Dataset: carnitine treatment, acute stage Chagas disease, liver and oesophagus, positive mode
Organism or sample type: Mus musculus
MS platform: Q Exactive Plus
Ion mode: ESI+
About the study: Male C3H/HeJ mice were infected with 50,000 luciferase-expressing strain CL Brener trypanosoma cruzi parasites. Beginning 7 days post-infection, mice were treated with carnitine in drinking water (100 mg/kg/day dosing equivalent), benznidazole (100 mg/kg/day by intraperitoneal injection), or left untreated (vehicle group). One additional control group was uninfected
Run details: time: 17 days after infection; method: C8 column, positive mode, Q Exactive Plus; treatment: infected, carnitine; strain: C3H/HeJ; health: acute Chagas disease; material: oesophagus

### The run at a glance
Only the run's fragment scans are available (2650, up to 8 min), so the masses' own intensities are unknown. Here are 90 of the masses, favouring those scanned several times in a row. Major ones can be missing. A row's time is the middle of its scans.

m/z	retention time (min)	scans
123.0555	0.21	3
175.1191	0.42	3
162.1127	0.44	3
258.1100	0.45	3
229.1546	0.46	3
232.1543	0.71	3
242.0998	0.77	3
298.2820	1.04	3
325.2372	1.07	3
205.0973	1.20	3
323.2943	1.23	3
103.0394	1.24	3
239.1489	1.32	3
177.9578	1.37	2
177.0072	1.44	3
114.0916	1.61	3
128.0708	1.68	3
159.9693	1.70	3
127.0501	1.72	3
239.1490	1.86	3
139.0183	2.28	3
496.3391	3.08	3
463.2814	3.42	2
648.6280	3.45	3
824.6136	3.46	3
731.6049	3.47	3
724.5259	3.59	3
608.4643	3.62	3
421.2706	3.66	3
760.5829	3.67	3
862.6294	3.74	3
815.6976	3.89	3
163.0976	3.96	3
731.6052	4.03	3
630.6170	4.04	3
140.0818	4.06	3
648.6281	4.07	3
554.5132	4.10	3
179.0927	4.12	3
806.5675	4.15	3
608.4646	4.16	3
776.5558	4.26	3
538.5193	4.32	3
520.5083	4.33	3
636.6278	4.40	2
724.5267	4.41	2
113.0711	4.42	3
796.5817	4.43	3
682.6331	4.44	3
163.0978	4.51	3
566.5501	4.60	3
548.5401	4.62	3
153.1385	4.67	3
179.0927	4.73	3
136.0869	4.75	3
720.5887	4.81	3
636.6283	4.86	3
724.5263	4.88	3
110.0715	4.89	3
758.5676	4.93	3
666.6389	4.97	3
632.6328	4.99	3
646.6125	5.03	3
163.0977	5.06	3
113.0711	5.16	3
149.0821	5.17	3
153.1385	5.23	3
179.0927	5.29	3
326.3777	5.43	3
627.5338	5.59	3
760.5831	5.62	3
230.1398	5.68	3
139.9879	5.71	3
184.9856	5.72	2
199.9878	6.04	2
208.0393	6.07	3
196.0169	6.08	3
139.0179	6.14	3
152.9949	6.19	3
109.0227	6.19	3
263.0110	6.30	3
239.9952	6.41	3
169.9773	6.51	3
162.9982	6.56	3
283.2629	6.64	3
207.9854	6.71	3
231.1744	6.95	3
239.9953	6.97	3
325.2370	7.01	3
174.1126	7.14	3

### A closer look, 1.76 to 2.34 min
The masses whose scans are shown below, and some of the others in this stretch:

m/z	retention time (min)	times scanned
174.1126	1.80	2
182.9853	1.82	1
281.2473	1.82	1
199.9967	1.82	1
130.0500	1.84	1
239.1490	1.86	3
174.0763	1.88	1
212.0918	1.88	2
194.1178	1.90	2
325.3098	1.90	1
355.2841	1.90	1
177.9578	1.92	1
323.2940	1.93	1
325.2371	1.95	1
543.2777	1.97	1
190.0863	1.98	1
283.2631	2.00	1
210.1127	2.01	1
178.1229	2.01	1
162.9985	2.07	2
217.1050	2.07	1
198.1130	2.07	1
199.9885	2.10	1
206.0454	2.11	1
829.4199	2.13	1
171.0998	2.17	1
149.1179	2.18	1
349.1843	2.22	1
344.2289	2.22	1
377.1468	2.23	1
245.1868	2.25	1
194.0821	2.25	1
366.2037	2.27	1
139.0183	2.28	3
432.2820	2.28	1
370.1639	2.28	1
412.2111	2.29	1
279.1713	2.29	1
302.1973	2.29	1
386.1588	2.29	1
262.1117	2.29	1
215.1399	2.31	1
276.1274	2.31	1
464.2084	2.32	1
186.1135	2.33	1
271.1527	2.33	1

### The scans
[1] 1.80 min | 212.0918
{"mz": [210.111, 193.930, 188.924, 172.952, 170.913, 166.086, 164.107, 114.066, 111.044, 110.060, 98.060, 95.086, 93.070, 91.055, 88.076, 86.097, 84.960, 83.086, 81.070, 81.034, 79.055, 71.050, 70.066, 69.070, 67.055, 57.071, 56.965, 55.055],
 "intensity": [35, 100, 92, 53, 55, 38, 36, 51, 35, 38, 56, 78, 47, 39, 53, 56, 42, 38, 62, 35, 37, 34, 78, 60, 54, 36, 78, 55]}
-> Ion formula probably C10H14NO4+. This scan alone may not settle the call. Confidence 0.88.
Peak assignments: 166.086: C9H12NO2+; 111.044: C6H7O2+; 110.060: C6H8NO+; 98.060: C5H8NO+; 95.086: C7H11+; 93.070: C7H9+; 91.055: C7H7+; 88.076: C4H10NO+; 83.086: C6H11+; 81.070: C6H9+; 81.034: C5H5O+; 79.055: C6H7+; 71.050: C4H7O+; 70.066: C4H8N+; 69.070: C5H9+; 67.055: C5H7+; 57.071: C4H9+; 55.055: C4H7+

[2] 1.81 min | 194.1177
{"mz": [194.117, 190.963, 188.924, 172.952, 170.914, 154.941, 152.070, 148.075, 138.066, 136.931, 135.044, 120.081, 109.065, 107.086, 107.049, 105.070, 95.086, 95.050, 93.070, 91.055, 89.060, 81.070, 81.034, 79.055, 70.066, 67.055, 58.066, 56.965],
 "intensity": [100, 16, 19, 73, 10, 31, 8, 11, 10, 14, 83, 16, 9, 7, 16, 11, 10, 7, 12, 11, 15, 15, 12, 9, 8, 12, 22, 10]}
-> C11H16NO2+; most likely C11H15NO2 as [M+H]+. No structure assigned. Confidence 0.78.
Peak assignments: 194.117: C11H16NO2+ (precursor); 152.070: C8H10NO2+; 148.075: C9H10NO+; 135.044: C8H7O2+; 120.081: C8H10N+; 109.065: C7H9O+; 107.086: C8H11+; 107.049: C7H7O+; 105.070: C8H9+; 95.086: C7H11+; 95.050: C6H7O+; 93.070: C7H9+; 91.055: C7H7+; 81.070: C6H9+; 81.034: C5H5O+; 79.055: C6H7+; 70.066: C4H8N+; 67.055: C5H7+; 58.066: C3H8N+

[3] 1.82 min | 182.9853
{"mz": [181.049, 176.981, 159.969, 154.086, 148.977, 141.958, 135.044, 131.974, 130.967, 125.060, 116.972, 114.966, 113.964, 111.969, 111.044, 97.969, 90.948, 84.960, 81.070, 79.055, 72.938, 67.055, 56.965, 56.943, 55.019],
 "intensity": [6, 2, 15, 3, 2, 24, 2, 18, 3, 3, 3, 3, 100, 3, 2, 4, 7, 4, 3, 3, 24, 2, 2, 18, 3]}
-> Likely iron adduct ion: FeC5H7N2O2+. Confidence 0.76.

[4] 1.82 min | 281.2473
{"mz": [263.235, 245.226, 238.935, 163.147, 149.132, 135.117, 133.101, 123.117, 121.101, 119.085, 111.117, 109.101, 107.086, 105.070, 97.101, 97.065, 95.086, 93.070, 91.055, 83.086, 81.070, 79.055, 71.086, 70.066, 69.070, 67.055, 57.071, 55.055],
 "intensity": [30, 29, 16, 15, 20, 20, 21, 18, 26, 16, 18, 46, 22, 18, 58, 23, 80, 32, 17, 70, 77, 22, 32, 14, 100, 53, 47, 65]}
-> Losses from the precursor: 2 H2O to 245.226. Small ions: 149.132 C11H17+, 135.117 C10H15+, 123.117 C9H15+, 121.101 C9H13+, 111.117 C8H15+, 109.101 C8H13+, 107.086 C8H11+, 97.101 C7H13+, 95.086 C7H11+, 93.070 C7H9+, 83.086 C6H11+, 81.070 C6H9+, 79.055 C6H7+, 71.086 C5H11+, 70.066 C4H8N+, 69.070 C5H9+, 67.055 C5H7+, 57.071 C4H9+, 55.055 C4H7+.

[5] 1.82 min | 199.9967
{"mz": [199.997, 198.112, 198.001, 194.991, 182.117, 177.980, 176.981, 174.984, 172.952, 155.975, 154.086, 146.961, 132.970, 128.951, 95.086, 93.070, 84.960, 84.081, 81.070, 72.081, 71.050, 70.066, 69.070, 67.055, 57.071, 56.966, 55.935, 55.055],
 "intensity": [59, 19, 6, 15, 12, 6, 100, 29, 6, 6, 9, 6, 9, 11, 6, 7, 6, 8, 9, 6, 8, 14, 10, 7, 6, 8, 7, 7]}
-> Likely iron adduct ion: FeC2H9N4O2Na+. Confidence 0.93.

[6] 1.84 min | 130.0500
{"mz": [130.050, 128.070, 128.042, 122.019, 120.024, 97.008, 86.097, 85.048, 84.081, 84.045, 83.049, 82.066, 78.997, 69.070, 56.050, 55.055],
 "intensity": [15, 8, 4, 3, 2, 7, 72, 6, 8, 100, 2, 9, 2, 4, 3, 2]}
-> Likely Pyroglutamic acid, O=C1CCC(C(=O)O)N1 or a close isomer (C5H7NO3, [M+H]+). Confidence 0.77. Class: Carboxylic acids and derivatives.
Peak assignments: 130.050: C5H8NO3+ (precursor); 84.045: C4H6NO+
Chance of each structure for C5H7NO3 [M+H]+: Pyroglutamic acid, O=C1CCC(C(=O)O)N1 38%; 4-hydroxy-2,3-dihydro-1H-pyrrole-2-carboxylic acid, O=C(O)C1CC(O)=CN1 3%; something else 59%

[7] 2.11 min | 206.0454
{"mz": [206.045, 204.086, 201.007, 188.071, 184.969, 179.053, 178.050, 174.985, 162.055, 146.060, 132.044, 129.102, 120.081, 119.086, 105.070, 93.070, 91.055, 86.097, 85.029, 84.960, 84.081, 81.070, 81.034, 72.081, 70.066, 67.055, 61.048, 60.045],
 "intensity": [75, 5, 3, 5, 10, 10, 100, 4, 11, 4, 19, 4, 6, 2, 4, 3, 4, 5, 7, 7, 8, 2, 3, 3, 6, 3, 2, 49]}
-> Ion formula probably C10H8NO4+. Confidence 0.81.
Peak assignments: 206.045: C10H8NO4+ (precursor); 178.050: C9H8NO3+; 162.055: C9H8NO2+; 132.044: C8H6NO+; 85.029: C4H5O2+
Chance of each structure for C10H7NO4 [M+H]+: xanthurenic acid, O=C(O)c1cc(O)c2cccc(O)c2n1 33%; 6-hydroxykynurenic acid, O=C(O)c1cc(=O)c2cc(O)ccc2[nH]1 5%; something else 62%

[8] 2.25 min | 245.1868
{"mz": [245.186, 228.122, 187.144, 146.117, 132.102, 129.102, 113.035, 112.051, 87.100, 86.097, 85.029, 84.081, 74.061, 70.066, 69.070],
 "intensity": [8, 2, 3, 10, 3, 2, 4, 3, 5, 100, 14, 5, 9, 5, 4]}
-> Formula C12H24N2O3, ion [M+H]+. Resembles H-Leu-Ile-OH (C(C)C(C)C(NC(=O)C(N)CC(C)C)C(=O)O) but not peak for peak; possibly an isomer.
Peak assignments: 245.186: C12H25N2O3+ (precursor); 146.117: C7H16NO2+; 132.102: C6H14NO2+; 129.102: C6H13N2O+; 86.097: C5H12N+; 84.081: C5H10N+; 74.061: C3H8NO+; 70.066: C4H8N+; 69.070: C5H9+

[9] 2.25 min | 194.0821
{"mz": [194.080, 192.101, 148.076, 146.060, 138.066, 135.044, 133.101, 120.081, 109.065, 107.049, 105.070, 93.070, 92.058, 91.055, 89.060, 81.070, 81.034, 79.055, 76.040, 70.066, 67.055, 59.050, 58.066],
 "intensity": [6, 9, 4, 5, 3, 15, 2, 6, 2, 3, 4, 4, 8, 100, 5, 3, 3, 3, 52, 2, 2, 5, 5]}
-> Likely Phenylacetylglycine, O=C(O)CNC(=O)Cc1ccccc1 (C10H11NO3, [M+H]+). Confidence 0.85. Class: Carboxylic acids and derivatives. This scan alone may not settle the call.
Peak assignments: 194.080: C10H12NO3+ (precursor); 146.060: C9H8NO+; 135.044: C8H7O2+; 120.081: C8H10N+; 105.070: C8H9+; 91.055: C7H7+ benzyl/tropylium; 89.060: C4H9O2+; 76.040: C2H6NO2+; 59.050: C3H7O+; 58.066: C3H8N+
Chance of each structure for C10H11NO3 [M+H]+: Phenylacetylglycine, O=C(O)CNC(=O)Cc1ccccc1 85%; something else 15%

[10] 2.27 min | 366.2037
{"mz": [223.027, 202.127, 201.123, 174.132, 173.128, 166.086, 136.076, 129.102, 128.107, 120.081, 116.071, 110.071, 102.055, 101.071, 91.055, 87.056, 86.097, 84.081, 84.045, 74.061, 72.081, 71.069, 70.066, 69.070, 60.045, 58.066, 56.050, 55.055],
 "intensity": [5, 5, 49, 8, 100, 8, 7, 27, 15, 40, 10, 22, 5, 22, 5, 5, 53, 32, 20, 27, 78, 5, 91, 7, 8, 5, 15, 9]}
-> [M+H]+ of C18H27N3O5; a weak lead is Thr-Val-Phe, CC(C)C(NC(=O)C(N)C(C)O)C(=O)NC(Cc1ccccc1)C(=O)O or something close to it. Confidence 0.57. Class: Polypeptides.
Peak assignments: 201.123: C9H17N2O3+; 173.128: C8H17N2O2+; 166.086: C9H12NO2+; 136.076: C8H10NO+; 129.102: C6H13N2O+; 128.107: C7H14NO+; 120.081: C8H10N+; 116.071: C5H10NO2+; 110.071: C5H8N3+; 102.055: C4H8NO2+; 101.071: C4H9N2O+; 91.055: C7H7+; 87.056: C3H7N2O+; 86.097: C5H12N+; 84.081: C5H10N+; 84.045: C4H6NO+; 74.061: C3H8NO+; 72.081: C4H10N+; 70.066: C4H8N+; 69.070: C5H9+; 60.045: C2H6NO+; 58.066: C3H8N+; 56.050: C3H6N+; 55.055: C4H7+

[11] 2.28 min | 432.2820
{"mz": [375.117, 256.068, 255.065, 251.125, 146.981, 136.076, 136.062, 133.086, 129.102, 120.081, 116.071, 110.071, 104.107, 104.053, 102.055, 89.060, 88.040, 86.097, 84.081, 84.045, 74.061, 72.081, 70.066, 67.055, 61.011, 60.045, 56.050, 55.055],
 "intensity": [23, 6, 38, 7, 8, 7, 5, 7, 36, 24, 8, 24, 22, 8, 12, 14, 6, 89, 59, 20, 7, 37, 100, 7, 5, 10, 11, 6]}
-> Ion formula probably C18H42NO10+. This scan alone may not settle the call. Confidence 0.72.
Peak assignments: 136.076: C8H10NO+; 136.062: C4H10NO4+; 133.086: C6H13O3+; 120.081: C8H10N+; 116.071: C5H10NO2+; 104.107: C5H14NO+; 102.055: C4H8NO2+; 89.060: C4H9O2+; 88.040: C3H6NO2+; 86.097: C5H12N+; 84.081: C5H10N+; 84.045: C4H6NO+; 74.061: C3H8NO+; 72.081: C4H10N+; 70.066: C4H8N+; 67.055: C5H7+; 60.045: C2H6NO+; 56.050: C3H6N+; 55.055: C4H7+

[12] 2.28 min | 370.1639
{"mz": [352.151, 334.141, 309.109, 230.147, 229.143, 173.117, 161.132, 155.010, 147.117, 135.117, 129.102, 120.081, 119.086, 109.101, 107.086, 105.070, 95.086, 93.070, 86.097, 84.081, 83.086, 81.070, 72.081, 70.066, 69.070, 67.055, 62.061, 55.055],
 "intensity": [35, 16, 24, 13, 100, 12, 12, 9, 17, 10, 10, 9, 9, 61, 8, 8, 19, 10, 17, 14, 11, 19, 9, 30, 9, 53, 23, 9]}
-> A weak lead: LPE 9:1;O, C14H28NO8P, [M+H]+. Confidence 0.92.
Peak assignments: 352.151: C14H27NO7P+; 334.141: C14H25NO6P+; 309.109: C12H22O7P+; 229.143: C12H21O4+; 173.117: C9H17O3+; 161.132: C12H17+; 155.010: C3H8O5P+; 147.117: C11H15+; 135.117: C10H15+; 120.081: C8H10N+; 119.086: C9H11+; 109.101: C8H13+; 107.086: C8H11+; 105.070: C8H9+; 95.086: C7H11+; 93.070: C7H9+; 86.097: C5H12N+; 84.081: C5H10N+; 83.086: C6H11+; 81.070: C6H9+; 72.081: C4H10N+; 70.066: C4H8N+; 69.070: C5H9+; 67.055: C5H7+; 62.061: C2H8NO+; 55.055: C4H7+

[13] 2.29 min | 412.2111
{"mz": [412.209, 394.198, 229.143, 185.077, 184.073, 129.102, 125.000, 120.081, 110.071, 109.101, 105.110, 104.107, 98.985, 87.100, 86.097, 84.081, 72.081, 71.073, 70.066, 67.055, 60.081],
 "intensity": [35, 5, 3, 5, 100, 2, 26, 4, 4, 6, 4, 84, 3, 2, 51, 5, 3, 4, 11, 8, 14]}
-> A weak lead: LPC 9:1;O, C17H34NO8P, [M+H]+. Confidence 0.76.
Peak assignments: 412.209: C17H35NO8P+ (precursor); 394.198: C17H33NO7P+; 184.073: C5H15NO4P+; 125.000: C2H6O4P+; 120.081: C8H10N+; 109.101: C8H13+; 104.107: C5H14NO+; 86.097: C5H12N+; 84.081: C5H10N+; 70.066: C4H8N+; 67.055: C5H7+; 60.081: C3H10N+

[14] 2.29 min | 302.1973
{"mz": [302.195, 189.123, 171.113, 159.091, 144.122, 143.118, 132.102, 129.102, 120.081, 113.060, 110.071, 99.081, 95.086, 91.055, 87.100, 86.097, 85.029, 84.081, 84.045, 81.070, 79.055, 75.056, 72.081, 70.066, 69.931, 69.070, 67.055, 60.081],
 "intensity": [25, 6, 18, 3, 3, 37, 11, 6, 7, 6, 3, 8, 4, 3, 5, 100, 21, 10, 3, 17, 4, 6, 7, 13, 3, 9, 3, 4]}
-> Ion formula probably C15H28NO5+. This scan alone may not settle the call. Confidence 0.87.
Peak assignments: 302.195: C15H28NO5+ (precursor); 132.102: C6H14NO2+; 120.081: C8H10N+; 113.060: C6H9O2+; 99.081: C6H11O+; 95.086: C7H11+; 86.097: C5H12N+; 85.029: C4H5O2+; 84.081: C5H10N+; 81.070: C6H9+; 72.081: C4H10N+; 70.066: C4H8N+; 69.070: C5H9+
Chance of each structure for C15H27NO5 [M+H]+: CC1CCCC(CC(=O)OC(CC(=O)[O-])C[N+](C)(C)C)O1 (in silico) 10%; something else 90%

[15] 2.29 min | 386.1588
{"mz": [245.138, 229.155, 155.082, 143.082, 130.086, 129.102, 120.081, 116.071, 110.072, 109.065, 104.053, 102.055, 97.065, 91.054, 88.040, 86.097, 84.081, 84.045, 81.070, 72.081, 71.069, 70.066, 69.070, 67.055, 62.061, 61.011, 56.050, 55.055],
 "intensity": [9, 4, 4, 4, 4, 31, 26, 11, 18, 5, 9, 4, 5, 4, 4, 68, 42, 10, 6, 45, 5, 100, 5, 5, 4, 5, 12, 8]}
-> Small ions: 120.081 C8H10N+, 116.071 C5H10NO2+, 97.065 C6H9O+, 86.097 C5H12N+, 84.081 C5H10N+, 84.045 C4H6NO+, 81.070 C6H9+, 72.081 C4H10N+, 70.066 C4H8N+, 69.070 C5H9+, 56.050 C3H6N+, 55.055 C4H7+. Possible markers: 120.081 (phenylalanine immonium), 84.081 (lysine or pipecolate immonium), 70.066 (proline immonium).

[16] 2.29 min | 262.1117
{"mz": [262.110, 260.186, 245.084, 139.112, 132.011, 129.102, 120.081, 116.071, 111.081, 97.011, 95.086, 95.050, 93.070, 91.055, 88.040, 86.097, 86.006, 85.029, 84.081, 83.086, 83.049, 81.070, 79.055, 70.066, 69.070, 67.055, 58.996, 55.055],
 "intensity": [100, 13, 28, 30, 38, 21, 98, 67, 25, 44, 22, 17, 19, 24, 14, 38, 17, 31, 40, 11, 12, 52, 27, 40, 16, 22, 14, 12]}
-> Small ions: 120.081 C8H10N+, 116.071 C5H10NO2+, 95.086 C7H11+, 95.050 C6H7O+, 93.070 C7H9+, 91.055 C7H7+, 88.040 C3H6NO2+, 86.097 C5H12N+, 85.029 C4H5O2+, 84.081 C5H10N+, 83.086 C6H11+, 83.049 C5H7O+, 81.070 C6H9+, 79.055 C6H7+, 70.066 C4H8N+, 69.070 C5H9+, 67.055 C5H7+, 55.055 C4H7+. Possible markers: 120.081 (phenylalanine immonium), 91.055 (benzyl or tropylium), 86.097 (leucine or isoleucine immonium). Formula candidates: C11H20NO4S+ 0.48.

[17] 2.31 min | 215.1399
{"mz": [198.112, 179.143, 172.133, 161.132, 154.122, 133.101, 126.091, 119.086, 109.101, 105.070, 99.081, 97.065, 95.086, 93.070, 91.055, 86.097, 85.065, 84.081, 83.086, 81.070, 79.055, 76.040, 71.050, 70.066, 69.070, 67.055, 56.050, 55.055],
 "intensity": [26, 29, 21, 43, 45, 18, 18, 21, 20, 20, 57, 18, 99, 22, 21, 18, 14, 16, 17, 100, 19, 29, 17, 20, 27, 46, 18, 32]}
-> [M+H]+ of C10H18N2O3; best candidate, uncertain: Dethiobiotin, CC1NC(=O)NC1CCCCCC(=O)O. This scan alone may not settle the call. Confidence 0.55.
Peak assignments: 198.112: C10H16NO3+; 172.133: C9H18NO2+; 154.122: C9H16NO+; 126.091: C7H12NO+; 119.086: C9H11+; 109.101: C8H13+; 105.070: C8H9+; 99.081: C6H11O+; 97.065: C6H9O+; 95.086: C7H11+; 93.070: C7H9+; 91.055: C7H7+; 86.097: C5H12N+; 85.065: C5H9O+; 84.081: C5H10N+; 83.086: C6H11+; 81.070: C6H9+; 79.055: C6H7+; 76.040: C2H6NO2+; 71.050: C4H7O+; 70.066: C4H8N+; 69.070: C5H9+; 67.055: C5H7+; 56.050: C3H6N+; 55.055: C4H7+
Chance of each structure for C10H18N2O3 [M+H]+: Dethiobiotin, CC1NC(=O)NC1CCCCCC(=O)O 55%; something else 45%

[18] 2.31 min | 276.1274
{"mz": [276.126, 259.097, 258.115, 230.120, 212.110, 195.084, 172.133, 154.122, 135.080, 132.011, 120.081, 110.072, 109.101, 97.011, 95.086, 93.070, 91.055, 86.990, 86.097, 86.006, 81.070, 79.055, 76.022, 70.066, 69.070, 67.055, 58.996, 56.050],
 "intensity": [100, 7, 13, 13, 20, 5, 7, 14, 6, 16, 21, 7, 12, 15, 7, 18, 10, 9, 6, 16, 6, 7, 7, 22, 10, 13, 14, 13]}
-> [M+H]+ of C12H21NO4S; best candidate, uncertain: 2-(7-carboxyheptyl)-1,3-thiazolidine-4-carboxylic acid, O=C(O)CCCCCCCC1NC(C(=O)O)CS1. Confidence 0.69.
Peak assignments: 276.126: C12H22NO4S+ (precursor); 258.115: C12H20NO3S+; 230.120: C11H20NO2S+; 212.110: C11H18NOS+; 195.084: C11H15OS+; 172.133: C9H18NO2+; 154.122: C9H16NO+; 135.080: C9H11O+; 132.011: C4H6NO2S+; 120.081: C8H10N+; 109.101: C8H13+; 97.011: C5H5S+; 95.086: C7H11+; 93.070: C7H9+; 91.055: C7H7+; 86.990: C3H3OS+; 86.097: C5H12N+; 86.006: C3H4NS+; 81.070: C6H9+; 79.055: C6H7+; 76.022: C2H6NS+; 70.066: C4H8N+; 69.070: C5H9+; 67.055: C5H7+; 58.996: C2H3S+; 56.050: C3H6N+
Chance of each structure for C12H21NO4S [M+H]+: 2-(7-carboxyheptyl)-1,3-thiazolidine-4-carboxylic acid, O=C(O)CCCCCCCC1NC(C(=O)O)CS1 69%; something else 31%

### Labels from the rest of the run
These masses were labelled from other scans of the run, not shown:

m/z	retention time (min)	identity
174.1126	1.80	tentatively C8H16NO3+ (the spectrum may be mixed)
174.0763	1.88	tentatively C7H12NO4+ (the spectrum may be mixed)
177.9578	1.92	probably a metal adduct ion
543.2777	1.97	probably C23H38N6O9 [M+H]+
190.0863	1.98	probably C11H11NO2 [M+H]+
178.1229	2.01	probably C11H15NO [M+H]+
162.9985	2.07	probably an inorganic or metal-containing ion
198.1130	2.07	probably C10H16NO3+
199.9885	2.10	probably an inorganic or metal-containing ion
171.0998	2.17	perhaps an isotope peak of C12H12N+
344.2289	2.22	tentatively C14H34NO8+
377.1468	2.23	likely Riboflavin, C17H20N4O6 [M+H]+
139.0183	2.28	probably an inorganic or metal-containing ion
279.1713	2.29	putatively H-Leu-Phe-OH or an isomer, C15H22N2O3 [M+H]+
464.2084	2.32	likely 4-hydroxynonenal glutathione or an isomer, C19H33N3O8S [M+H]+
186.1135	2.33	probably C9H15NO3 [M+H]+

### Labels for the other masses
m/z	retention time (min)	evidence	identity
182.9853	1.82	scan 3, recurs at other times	probably an iron adduct ion (perhaps background, or a peak's tail)
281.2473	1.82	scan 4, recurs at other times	unassigned (perhaps background, or a peak's tail)
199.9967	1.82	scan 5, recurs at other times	probably an iron adduct ion (perhaps background, or a peak's tail)
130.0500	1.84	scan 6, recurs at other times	likely Pyroglutamic acid or an isomer, C5H7NO3 [M+H]+ (perhaps background, or a peak's tail)
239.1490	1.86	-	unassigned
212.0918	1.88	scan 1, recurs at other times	tentatively C10H14NO4+ (perhaps background, or a peak's tail)
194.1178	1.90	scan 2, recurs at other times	probably C11H15NO2 [M+H]+ (perhaps background, or a peak's tail)
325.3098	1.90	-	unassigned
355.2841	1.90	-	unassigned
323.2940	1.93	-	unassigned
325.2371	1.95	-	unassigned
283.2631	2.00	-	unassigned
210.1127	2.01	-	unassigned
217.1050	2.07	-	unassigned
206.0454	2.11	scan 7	tentatively C10H8NO4+
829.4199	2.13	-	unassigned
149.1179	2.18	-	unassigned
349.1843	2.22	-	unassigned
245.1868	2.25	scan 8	tentatively H-Leu-Ile-OH or an isomer, C12H24N2O3 [M+H]+
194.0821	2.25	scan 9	likely Phenylacetylglycine, C10H11NO3 [M+H]+
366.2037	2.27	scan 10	tentatively Thr-Val-Phe or an isomer, C18H27N3O5 [M+H]+
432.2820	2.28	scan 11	tentatively C18H42NO10+
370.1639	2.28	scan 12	tentatively LPE 9:1;O, C14H28NO8P [M+H]+
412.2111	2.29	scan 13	tentatively LPC 9:1;O, C17H34NO8P [M+H]+
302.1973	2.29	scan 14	tentatively C15H28NO5+
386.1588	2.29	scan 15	unassigned
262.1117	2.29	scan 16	unassigned
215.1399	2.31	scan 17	tentatively Dethiobiotin, C10H18N2O3 [M+H]+
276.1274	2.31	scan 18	tentatively 2-(7-carboxyheptyl)-1,3-thiazolidine-4-carboxylic acid, C12H21NO4S [M+H]+
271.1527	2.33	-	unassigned